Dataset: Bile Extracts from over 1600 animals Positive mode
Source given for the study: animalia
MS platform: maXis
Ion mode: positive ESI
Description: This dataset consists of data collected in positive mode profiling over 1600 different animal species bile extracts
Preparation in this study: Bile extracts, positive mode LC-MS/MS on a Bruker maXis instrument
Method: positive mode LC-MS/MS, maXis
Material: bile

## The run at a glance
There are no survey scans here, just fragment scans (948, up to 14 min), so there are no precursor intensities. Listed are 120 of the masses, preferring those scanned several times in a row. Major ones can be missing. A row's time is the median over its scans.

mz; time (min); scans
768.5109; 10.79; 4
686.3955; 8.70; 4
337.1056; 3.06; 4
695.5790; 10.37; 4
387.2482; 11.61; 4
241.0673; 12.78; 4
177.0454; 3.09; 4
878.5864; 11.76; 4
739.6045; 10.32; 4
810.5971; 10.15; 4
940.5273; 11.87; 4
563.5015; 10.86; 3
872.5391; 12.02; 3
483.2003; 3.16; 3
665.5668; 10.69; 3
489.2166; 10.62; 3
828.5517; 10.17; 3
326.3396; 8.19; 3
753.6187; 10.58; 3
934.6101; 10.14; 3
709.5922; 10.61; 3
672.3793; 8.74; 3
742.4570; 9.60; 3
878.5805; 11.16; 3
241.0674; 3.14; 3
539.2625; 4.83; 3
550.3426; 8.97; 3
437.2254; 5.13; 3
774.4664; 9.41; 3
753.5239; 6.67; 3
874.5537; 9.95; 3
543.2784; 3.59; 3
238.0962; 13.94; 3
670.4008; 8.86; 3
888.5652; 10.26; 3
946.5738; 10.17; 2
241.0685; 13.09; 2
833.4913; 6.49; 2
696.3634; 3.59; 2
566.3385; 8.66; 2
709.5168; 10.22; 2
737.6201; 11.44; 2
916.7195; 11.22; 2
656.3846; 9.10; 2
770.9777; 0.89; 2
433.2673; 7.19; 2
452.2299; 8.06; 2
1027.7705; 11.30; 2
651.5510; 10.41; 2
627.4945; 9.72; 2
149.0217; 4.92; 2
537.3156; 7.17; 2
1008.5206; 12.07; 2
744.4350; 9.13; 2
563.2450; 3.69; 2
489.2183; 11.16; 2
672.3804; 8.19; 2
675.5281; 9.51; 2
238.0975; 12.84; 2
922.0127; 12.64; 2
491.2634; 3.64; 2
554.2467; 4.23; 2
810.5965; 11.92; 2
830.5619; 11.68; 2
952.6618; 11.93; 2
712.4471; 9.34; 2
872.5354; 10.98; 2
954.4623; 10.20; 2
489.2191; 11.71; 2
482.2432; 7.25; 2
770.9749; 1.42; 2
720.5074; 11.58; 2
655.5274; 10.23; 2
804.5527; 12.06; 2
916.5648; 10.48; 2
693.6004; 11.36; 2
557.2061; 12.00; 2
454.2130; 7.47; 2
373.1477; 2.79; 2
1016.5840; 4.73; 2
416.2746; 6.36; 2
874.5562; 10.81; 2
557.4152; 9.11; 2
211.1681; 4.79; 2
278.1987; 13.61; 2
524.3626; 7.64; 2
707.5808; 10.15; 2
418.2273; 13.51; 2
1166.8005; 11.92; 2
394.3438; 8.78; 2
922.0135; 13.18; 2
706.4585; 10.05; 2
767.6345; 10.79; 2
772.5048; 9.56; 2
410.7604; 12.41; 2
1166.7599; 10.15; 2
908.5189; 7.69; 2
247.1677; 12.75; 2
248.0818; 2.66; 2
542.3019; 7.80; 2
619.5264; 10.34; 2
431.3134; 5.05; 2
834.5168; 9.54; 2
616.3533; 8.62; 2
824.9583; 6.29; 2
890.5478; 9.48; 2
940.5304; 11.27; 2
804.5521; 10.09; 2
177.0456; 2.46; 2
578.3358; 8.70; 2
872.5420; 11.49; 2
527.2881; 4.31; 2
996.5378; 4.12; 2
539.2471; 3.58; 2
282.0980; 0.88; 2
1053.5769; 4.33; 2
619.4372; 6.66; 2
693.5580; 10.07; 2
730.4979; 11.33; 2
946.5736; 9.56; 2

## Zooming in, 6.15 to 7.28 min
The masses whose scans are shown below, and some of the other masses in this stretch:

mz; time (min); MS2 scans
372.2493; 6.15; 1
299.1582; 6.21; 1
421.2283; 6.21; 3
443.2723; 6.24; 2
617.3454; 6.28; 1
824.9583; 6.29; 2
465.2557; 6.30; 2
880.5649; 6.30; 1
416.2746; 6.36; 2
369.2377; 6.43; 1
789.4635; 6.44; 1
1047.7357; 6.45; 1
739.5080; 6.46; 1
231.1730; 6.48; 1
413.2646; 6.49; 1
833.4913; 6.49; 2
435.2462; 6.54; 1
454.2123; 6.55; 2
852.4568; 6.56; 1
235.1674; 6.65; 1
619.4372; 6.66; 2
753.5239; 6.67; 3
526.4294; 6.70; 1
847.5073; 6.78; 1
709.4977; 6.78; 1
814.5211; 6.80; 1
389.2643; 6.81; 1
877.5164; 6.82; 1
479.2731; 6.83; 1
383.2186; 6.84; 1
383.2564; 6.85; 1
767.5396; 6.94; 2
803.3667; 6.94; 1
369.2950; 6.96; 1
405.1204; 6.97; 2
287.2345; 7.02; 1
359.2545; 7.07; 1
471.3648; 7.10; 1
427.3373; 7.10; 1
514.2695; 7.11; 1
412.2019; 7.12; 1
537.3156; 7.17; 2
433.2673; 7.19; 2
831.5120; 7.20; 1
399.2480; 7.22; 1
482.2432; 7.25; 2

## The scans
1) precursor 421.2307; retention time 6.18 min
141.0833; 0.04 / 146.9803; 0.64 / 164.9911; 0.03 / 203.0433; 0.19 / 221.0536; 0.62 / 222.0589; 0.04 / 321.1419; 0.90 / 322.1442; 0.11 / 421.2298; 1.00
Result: Ion C18H39NaO7P+, likely [M+Na]+ of C18H39O7P; structure open. Likely class: Organic phosphoric acids and derivatives.
Chance of each structure for C18H39O7P [M+Na]+: 17% Tri(butoxyethyl)phosphate, CCCCOCCOP(=O)(OCCOCCCC)OCCOCCCC | 83% other
Peak assignments: m/z 146.9803 C2H5NaO4P+ | m/z 203.0433 C6H13NaO4P+ | m/z 221.0536 C6H15NaO5P+ | m/z 321.1419 C12H27NaO6P+ | m/z 421.2298 C18H39NaO7P+ precursor

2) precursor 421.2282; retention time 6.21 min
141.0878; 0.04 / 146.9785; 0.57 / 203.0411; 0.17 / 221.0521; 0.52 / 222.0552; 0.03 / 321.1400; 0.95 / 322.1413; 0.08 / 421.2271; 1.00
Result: Best ion formula, uncertain: C18H39NaO7P+. A better scan would help confirm this.

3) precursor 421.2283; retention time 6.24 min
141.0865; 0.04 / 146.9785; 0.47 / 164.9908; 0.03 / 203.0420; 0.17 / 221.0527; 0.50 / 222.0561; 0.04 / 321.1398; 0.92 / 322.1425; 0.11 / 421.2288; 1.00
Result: Ion C18H39NaO7P+, likely [M+Na]+ of C18H39O7P; structure open.
Chance of each structure for C18H39O7P [M+Na]+: 17% Tri(butoxyethyl)phosphate, CCCCOCCOP(=O)(OCCOCCCC)OCCOCCCC | 83% other
Peak assignments: m/z 203.0420 C6H13NaO4P+ | m/z 221.0527 C6H15NaO5P+ | m/z 321.1398 C12H27NaO6P+ | m/z 421.2288 C18H39NaO7P+ precursor

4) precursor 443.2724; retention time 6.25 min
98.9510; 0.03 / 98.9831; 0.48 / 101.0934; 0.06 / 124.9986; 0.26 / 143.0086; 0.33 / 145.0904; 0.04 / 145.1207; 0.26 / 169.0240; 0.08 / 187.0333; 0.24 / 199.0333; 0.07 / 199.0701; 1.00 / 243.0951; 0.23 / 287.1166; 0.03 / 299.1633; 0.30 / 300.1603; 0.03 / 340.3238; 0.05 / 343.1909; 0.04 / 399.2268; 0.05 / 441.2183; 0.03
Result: Best ion formula, uncertain: C20H44O8P+. Another ion of the same compound would help confirm this.

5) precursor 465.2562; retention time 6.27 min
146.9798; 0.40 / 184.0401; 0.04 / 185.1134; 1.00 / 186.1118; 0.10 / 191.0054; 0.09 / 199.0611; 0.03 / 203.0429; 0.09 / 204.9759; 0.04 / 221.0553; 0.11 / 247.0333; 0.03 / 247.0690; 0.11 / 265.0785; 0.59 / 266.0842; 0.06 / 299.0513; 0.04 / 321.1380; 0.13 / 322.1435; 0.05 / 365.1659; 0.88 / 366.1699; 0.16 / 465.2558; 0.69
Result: Ion C20H43NaO8P+, likely [M+Na]+ of C20H43O8P; structure open.
Chance of each structure for C20H43O8P [M+Na]+: 17% CCCCOCCOCCOP(=O)(OCCOCCCC)OCCOCCCC (in silico) | 3% CCCCCCCCCCCCOCCOCCOCCOCCOP(=O)(O)O | 80% other
Peak assignments: m/z 146.9798 C2H5NaO4P+ | m/z 185.1134 C8H18NaO3+ | m/z 203.0429 C6H13NaO4P+ | m/z 247.0690 C8H17NaO5P+ | m/z 265.0785 C8H19NaO6P+ | m/z 365.1659 C14H31NaO7P+ | m/z 465.2558 C20H43NaO8P+ precursor

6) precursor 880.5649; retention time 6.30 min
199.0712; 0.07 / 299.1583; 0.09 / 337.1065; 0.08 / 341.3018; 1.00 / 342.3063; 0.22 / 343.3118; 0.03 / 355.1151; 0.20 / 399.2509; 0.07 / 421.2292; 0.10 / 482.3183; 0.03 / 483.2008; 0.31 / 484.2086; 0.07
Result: Best ion formula, uncertain: C48H83NO11P+.
Peak assignments: m/z 199.0712 C6H16O5P+ | m/z 299.1583 C12H28O6P+ | m/z 337.1065 C20H17O5+ | m/z 341.3018 C21H41O3+ | m/z 355.1151 C20H19O6+ | m/z 399.2509 C25H35O4+

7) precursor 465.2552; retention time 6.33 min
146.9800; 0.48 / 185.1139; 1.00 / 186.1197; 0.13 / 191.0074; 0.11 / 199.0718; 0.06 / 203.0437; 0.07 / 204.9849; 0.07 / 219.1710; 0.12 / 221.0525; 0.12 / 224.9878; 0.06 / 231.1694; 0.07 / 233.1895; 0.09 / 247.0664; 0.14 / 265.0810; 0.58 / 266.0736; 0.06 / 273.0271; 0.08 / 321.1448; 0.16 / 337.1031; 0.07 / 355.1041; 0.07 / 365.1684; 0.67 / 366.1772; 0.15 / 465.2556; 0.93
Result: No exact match. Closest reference: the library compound, CCCCOCCOP(=O)(OCCOCCCC)OCCOCCC(C)O ([M+Na]+ 437.2275), shifted by +28.0313 (+C2H4). So [M+Na]+ of C20H43O8P. The scaffold is a hypothesis.
Peak assignments: m/z 146.9800 C2H5NaO4P+ | m/z 185.1139 C8H18NaO3+ | m/z 203.0437 C6H13NaO4P+ | m/z 221.0525 C6H15NaO5P+ | m/z 365.1684 C14H31NaO7P+ | m/z 465.2556 C20H43NaO8P+ precursor

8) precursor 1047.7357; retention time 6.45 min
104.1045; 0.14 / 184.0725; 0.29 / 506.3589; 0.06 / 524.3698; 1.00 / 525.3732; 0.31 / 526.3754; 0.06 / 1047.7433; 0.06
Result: Composition C52H109N2O14P2+; not identified further. Much of the strong signal is not assigned to this ion.

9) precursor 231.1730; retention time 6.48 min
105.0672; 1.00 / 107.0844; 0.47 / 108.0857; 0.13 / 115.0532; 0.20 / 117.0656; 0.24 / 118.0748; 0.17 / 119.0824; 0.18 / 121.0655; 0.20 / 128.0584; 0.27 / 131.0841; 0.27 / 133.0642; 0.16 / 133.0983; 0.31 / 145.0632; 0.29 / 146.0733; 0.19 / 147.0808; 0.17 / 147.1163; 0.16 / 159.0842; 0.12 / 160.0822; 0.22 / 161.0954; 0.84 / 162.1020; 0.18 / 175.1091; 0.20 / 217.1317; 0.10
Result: Composition C16H23O+; not identified further.

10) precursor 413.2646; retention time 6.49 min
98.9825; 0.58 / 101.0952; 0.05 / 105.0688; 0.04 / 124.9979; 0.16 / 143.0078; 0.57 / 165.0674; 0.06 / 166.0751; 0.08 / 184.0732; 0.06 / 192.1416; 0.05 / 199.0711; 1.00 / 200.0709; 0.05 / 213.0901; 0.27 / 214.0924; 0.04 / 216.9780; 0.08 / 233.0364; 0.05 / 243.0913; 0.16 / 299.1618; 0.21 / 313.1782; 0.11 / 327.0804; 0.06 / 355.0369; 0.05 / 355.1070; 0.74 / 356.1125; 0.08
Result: Best ion formula, uncertain: C19H42O7P+.

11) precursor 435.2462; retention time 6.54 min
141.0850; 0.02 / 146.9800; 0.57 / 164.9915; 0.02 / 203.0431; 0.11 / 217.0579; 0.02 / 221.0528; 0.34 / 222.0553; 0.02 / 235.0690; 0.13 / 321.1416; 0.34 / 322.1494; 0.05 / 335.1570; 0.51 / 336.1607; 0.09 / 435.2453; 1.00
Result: Level 3: related to the [M+Na]+ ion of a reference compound, CCCCOCCOP(=O)(OCCOCCCC)OCCOCCC(C)O, with +CH2 -O (-1.9793 Da). Formula C19H41O7P, [M+Na]+. The formula is firmer than the structure.
Peak assignments: m/z 146.9800 C2H5NaO4P+ | m/z 164.9915 C2H7NaO5P+ | m/z 203.0431 C6H13NaO4P+ | m/z 217.0579 C7H15NaO4P+ | m/z 221.0528 C6H15NaO5P+ | m/z 235.0690 C7H17NaO5P+ | m/z 321.1416 C12H27NaO6P+ | m/z 335.1570 C13H29NaO6P+ | m/z 435.2453 C19H41NaO7P+ precursor

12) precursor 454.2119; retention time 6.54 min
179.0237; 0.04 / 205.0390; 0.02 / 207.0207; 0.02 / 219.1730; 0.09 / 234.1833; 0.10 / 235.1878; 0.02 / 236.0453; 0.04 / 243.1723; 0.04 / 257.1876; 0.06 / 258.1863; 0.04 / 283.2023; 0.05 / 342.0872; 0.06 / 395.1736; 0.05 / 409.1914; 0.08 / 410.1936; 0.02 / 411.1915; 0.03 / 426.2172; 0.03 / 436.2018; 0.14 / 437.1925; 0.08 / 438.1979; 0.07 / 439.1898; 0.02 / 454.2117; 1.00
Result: Mass differences fit H2O to 436.2018, CO to 426.2172. Ranked ion formulas (unconfirmed): C26H33NO4P+, score 0.34.

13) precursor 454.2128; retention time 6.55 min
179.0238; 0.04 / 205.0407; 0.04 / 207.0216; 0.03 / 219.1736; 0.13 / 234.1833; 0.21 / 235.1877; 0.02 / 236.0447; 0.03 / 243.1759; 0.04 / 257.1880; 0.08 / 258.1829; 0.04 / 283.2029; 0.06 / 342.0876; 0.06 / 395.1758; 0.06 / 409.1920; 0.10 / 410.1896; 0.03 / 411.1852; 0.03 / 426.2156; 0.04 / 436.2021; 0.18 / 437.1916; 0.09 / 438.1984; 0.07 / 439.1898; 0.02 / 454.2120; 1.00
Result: Mass differences fit H2O to 436.2021, CO to 426.2156, CH3NO to 409.1920. Ranked ion formulas (unconfirmed): C25H32N3O3S+, score 0.18.

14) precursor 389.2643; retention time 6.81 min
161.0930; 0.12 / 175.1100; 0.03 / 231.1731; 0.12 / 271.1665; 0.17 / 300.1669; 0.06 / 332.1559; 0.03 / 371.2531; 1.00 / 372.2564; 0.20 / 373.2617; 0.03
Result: Mass differences fit H2O to 371.2531. Ranked ion formulas (unconfirmed): C19H37N2O6+, score 0.17.

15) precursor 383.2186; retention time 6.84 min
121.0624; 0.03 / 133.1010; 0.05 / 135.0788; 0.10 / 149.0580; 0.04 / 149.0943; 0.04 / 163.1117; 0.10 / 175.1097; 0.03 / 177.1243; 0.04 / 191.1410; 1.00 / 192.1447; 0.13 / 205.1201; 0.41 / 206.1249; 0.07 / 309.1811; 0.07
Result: Best ion formula, uncertain: C24H31O4+. A better scan would help confirm this.
Peak assignments: m/z 133.1010 C10H13+ | m/z 135.0788 C9H11O+ | m/z 191.1410 C13H19O+ | m/z 205.1201 C13H17O2+ | m/z 309.1811 C21H25O2+ (loss of C3H6O2)

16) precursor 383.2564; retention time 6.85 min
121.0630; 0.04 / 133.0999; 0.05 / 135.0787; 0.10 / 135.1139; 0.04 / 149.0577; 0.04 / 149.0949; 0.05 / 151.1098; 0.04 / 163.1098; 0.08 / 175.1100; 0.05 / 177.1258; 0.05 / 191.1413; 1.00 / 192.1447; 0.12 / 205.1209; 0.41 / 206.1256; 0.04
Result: Ion C25H35O3+, likely [M+H]+ of C25H34O3; structure open. Likely class: Benzene and substituted derivatives.
Peak assignments: m/z 133.0999 C10H13+ | m/z 135.0787 C9H11O+ | m/z 149.0577 C9H9O2+ | m/z 149.0949 C10H13O+ | m/z 163.1098 C11H15O+ | m/z 175.1100 C12H15O+ | m/z 177.1258 C12H17O+ | m/z 191.1413 C13H19O+ | m/z 205.1209 C13H17O2+

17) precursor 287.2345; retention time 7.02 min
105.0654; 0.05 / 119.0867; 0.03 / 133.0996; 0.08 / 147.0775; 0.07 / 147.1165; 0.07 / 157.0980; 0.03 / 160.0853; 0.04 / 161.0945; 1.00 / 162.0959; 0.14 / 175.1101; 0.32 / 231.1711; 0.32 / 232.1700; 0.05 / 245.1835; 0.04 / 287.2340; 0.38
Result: Best ion formula, uncertain: C20H31O+.
Chance of each structure for C20H30O [M+H]+: 4% 7-Hydroxyerogorgiaene, CC(C)=CCCC(C)C1CCC(C)c2cc(O)c(C)cc21 | 4% CC(C)=CCCC(C)C1CCC(C)=CCCc2cocc21 | 4% Leubethanol, CC(C)=CCCC(C)C1CCC(C)c2c(O)cc(C)cc21 | 88% other
Peak assignments: m/z 133.0996 C10H13+ | m/z 147.1165 C11H15+ | m/z 161.0945 C11H13O+ | m/z 175.1101 C12H15O+ | m/z 287.2340 C20H31O+ precursor

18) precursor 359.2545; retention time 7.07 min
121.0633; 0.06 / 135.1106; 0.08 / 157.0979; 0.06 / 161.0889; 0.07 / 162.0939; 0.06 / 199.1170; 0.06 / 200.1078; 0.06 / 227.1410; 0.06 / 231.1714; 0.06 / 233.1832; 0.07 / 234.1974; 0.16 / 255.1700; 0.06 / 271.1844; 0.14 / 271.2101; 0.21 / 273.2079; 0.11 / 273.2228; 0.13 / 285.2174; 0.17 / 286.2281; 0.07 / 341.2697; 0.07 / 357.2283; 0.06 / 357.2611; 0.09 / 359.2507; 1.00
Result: No annotation.

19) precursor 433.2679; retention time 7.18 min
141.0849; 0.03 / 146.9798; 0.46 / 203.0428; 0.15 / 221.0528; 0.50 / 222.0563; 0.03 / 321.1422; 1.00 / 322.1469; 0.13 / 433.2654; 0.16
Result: Ion C20H43NaO6P+, likely [M+Na]+ of C20H43O6P; structure open. Likely class: Organic phosphoric acids and derivatives.
Chance of each structure for C20H43O6P [M+Na]+: 8% CCCCCCCCOP(=O)(OCCOCCCC)OCCOCCCC (in silico) | 8% CCCCOCCOP(=O)(OCCOCCCC)OCC(CC)CCCC (in silico) | 84% other
Peak assignments: m/z 146.9798 C2H5NaO4P+ | m/z 203.0428 C6H13NaO4P+ | m/z 221.0528 C6H15NaO5P+ | m/z 321.1422 C12H27NaO6P+ | m/z 433.2654 C20H43NaO6P+ precursor

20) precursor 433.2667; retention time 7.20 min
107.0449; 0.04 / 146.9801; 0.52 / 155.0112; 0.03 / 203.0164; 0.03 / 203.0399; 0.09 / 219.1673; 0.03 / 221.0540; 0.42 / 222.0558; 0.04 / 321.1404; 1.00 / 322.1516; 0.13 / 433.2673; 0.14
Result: Ion C20H43NaO6P+, likely [M+Na]+ of C20H43O6P; structure open.
Chance of each structure for C20H43O6P [M+Na]+: 8% CCCCCCCCOP(=O)(OCCOCCCC)OCCOCCCC (in silico) | 8% CCCCOCCOP(=O)(OCCOCCCC)OCC(CC)CCCC (in silico) | 84% other
Peak assignments: m/z 146.9801 C2H5NaO4P+ | m/z 221.0540 C6H15NaO5P+ | m/z 321.1404 C12H27NaO6P+ | m/z 433.2673 C20H43NaO6P+ precursor

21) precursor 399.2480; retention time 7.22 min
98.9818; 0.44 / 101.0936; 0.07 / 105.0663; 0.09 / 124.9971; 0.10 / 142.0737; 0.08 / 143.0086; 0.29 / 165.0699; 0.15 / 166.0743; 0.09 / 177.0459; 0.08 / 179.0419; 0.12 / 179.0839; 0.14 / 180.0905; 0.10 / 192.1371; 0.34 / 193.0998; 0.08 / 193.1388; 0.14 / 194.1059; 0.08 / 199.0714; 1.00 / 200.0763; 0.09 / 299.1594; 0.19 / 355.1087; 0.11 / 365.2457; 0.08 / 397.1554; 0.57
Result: [M+H]+ of C18H39O7P; best candidate, uncertain: Tri(butoxyethyl)phosphate, CCCCOCCOP(=O)(OCCOCCCC)OCCOCCCC.

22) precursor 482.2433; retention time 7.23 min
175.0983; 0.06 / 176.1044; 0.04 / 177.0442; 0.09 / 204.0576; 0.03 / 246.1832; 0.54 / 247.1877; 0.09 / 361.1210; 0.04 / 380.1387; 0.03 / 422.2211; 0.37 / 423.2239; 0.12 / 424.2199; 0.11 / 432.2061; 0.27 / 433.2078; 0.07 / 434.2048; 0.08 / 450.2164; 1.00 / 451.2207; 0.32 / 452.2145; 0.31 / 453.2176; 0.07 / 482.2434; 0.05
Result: Mass differences fit CH4O to 450.2164, C2H4O2 to 422.2211.

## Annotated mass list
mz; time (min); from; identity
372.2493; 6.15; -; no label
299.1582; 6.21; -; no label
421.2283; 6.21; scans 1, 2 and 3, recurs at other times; probably C18H39O7P [M+Na]+ (perhaps background, or a peak's tail)
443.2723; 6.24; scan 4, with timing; probably [M+H]+ of the molecule that gives 465.2557 (C20H43O8P)
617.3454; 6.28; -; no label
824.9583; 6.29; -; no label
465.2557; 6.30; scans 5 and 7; probably C20H43O8P [M+Na]+
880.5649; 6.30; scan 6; tentatively C48H83NO11P+
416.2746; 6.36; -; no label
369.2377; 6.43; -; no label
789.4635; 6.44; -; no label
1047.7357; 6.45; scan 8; probably C52H109N2O14P2+ (the spectrum may be mixed)
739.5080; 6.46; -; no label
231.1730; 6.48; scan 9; probably C16H23O+
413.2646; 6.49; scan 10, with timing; probably [M+H]+ of the molecule that gives 435.2462 (C19H41O7P)
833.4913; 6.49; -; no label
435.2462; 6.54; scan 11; probably C19H41O7P [M+Na]+
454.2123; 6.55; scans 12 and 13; no label
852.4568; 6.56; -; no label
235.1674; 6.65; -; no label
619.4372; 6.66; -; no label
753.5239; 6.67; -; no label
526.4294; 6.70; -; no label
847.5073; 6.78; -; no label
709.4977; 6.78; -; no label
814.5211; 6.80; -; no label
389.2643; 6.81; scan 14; no label
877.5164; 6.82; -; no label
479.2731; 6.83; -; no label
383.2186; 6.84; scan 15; tentatively C24H31O4+
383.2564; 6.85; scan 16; probably C25H34O3 [M+H]+
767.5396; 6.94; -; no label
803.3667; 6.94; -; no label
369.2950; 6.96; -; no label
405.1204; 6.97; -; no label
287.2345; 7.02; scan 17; tentatively C20H31O+
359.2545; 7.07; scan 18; no label
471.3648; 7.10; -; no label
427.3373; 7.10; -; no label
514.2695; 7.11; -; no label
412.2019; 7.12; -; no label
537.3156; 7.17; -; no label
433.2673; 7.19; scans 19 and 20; probably C20H43O6P [M+Na]+
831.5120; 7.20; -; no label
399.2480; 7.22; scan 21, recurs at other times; tentatively Tri(butoxyethyl)phosphate, C18H39O7P [M+H]+, usually a lab contaminant (perhaps background, or a peak's tail)
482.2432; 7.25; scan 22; no label

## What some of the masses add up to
- At 6.30 min, 2 masses probably come from one molecule, C20H43O8P: 465.2557 [M+Na]+ and 443.2723 [M+H]+.
- At 6.54 min, 2 masses probably come from one molecule, C19H41O7P: 435.2462 [M+Na]+ and 413.2646 [M+H]+.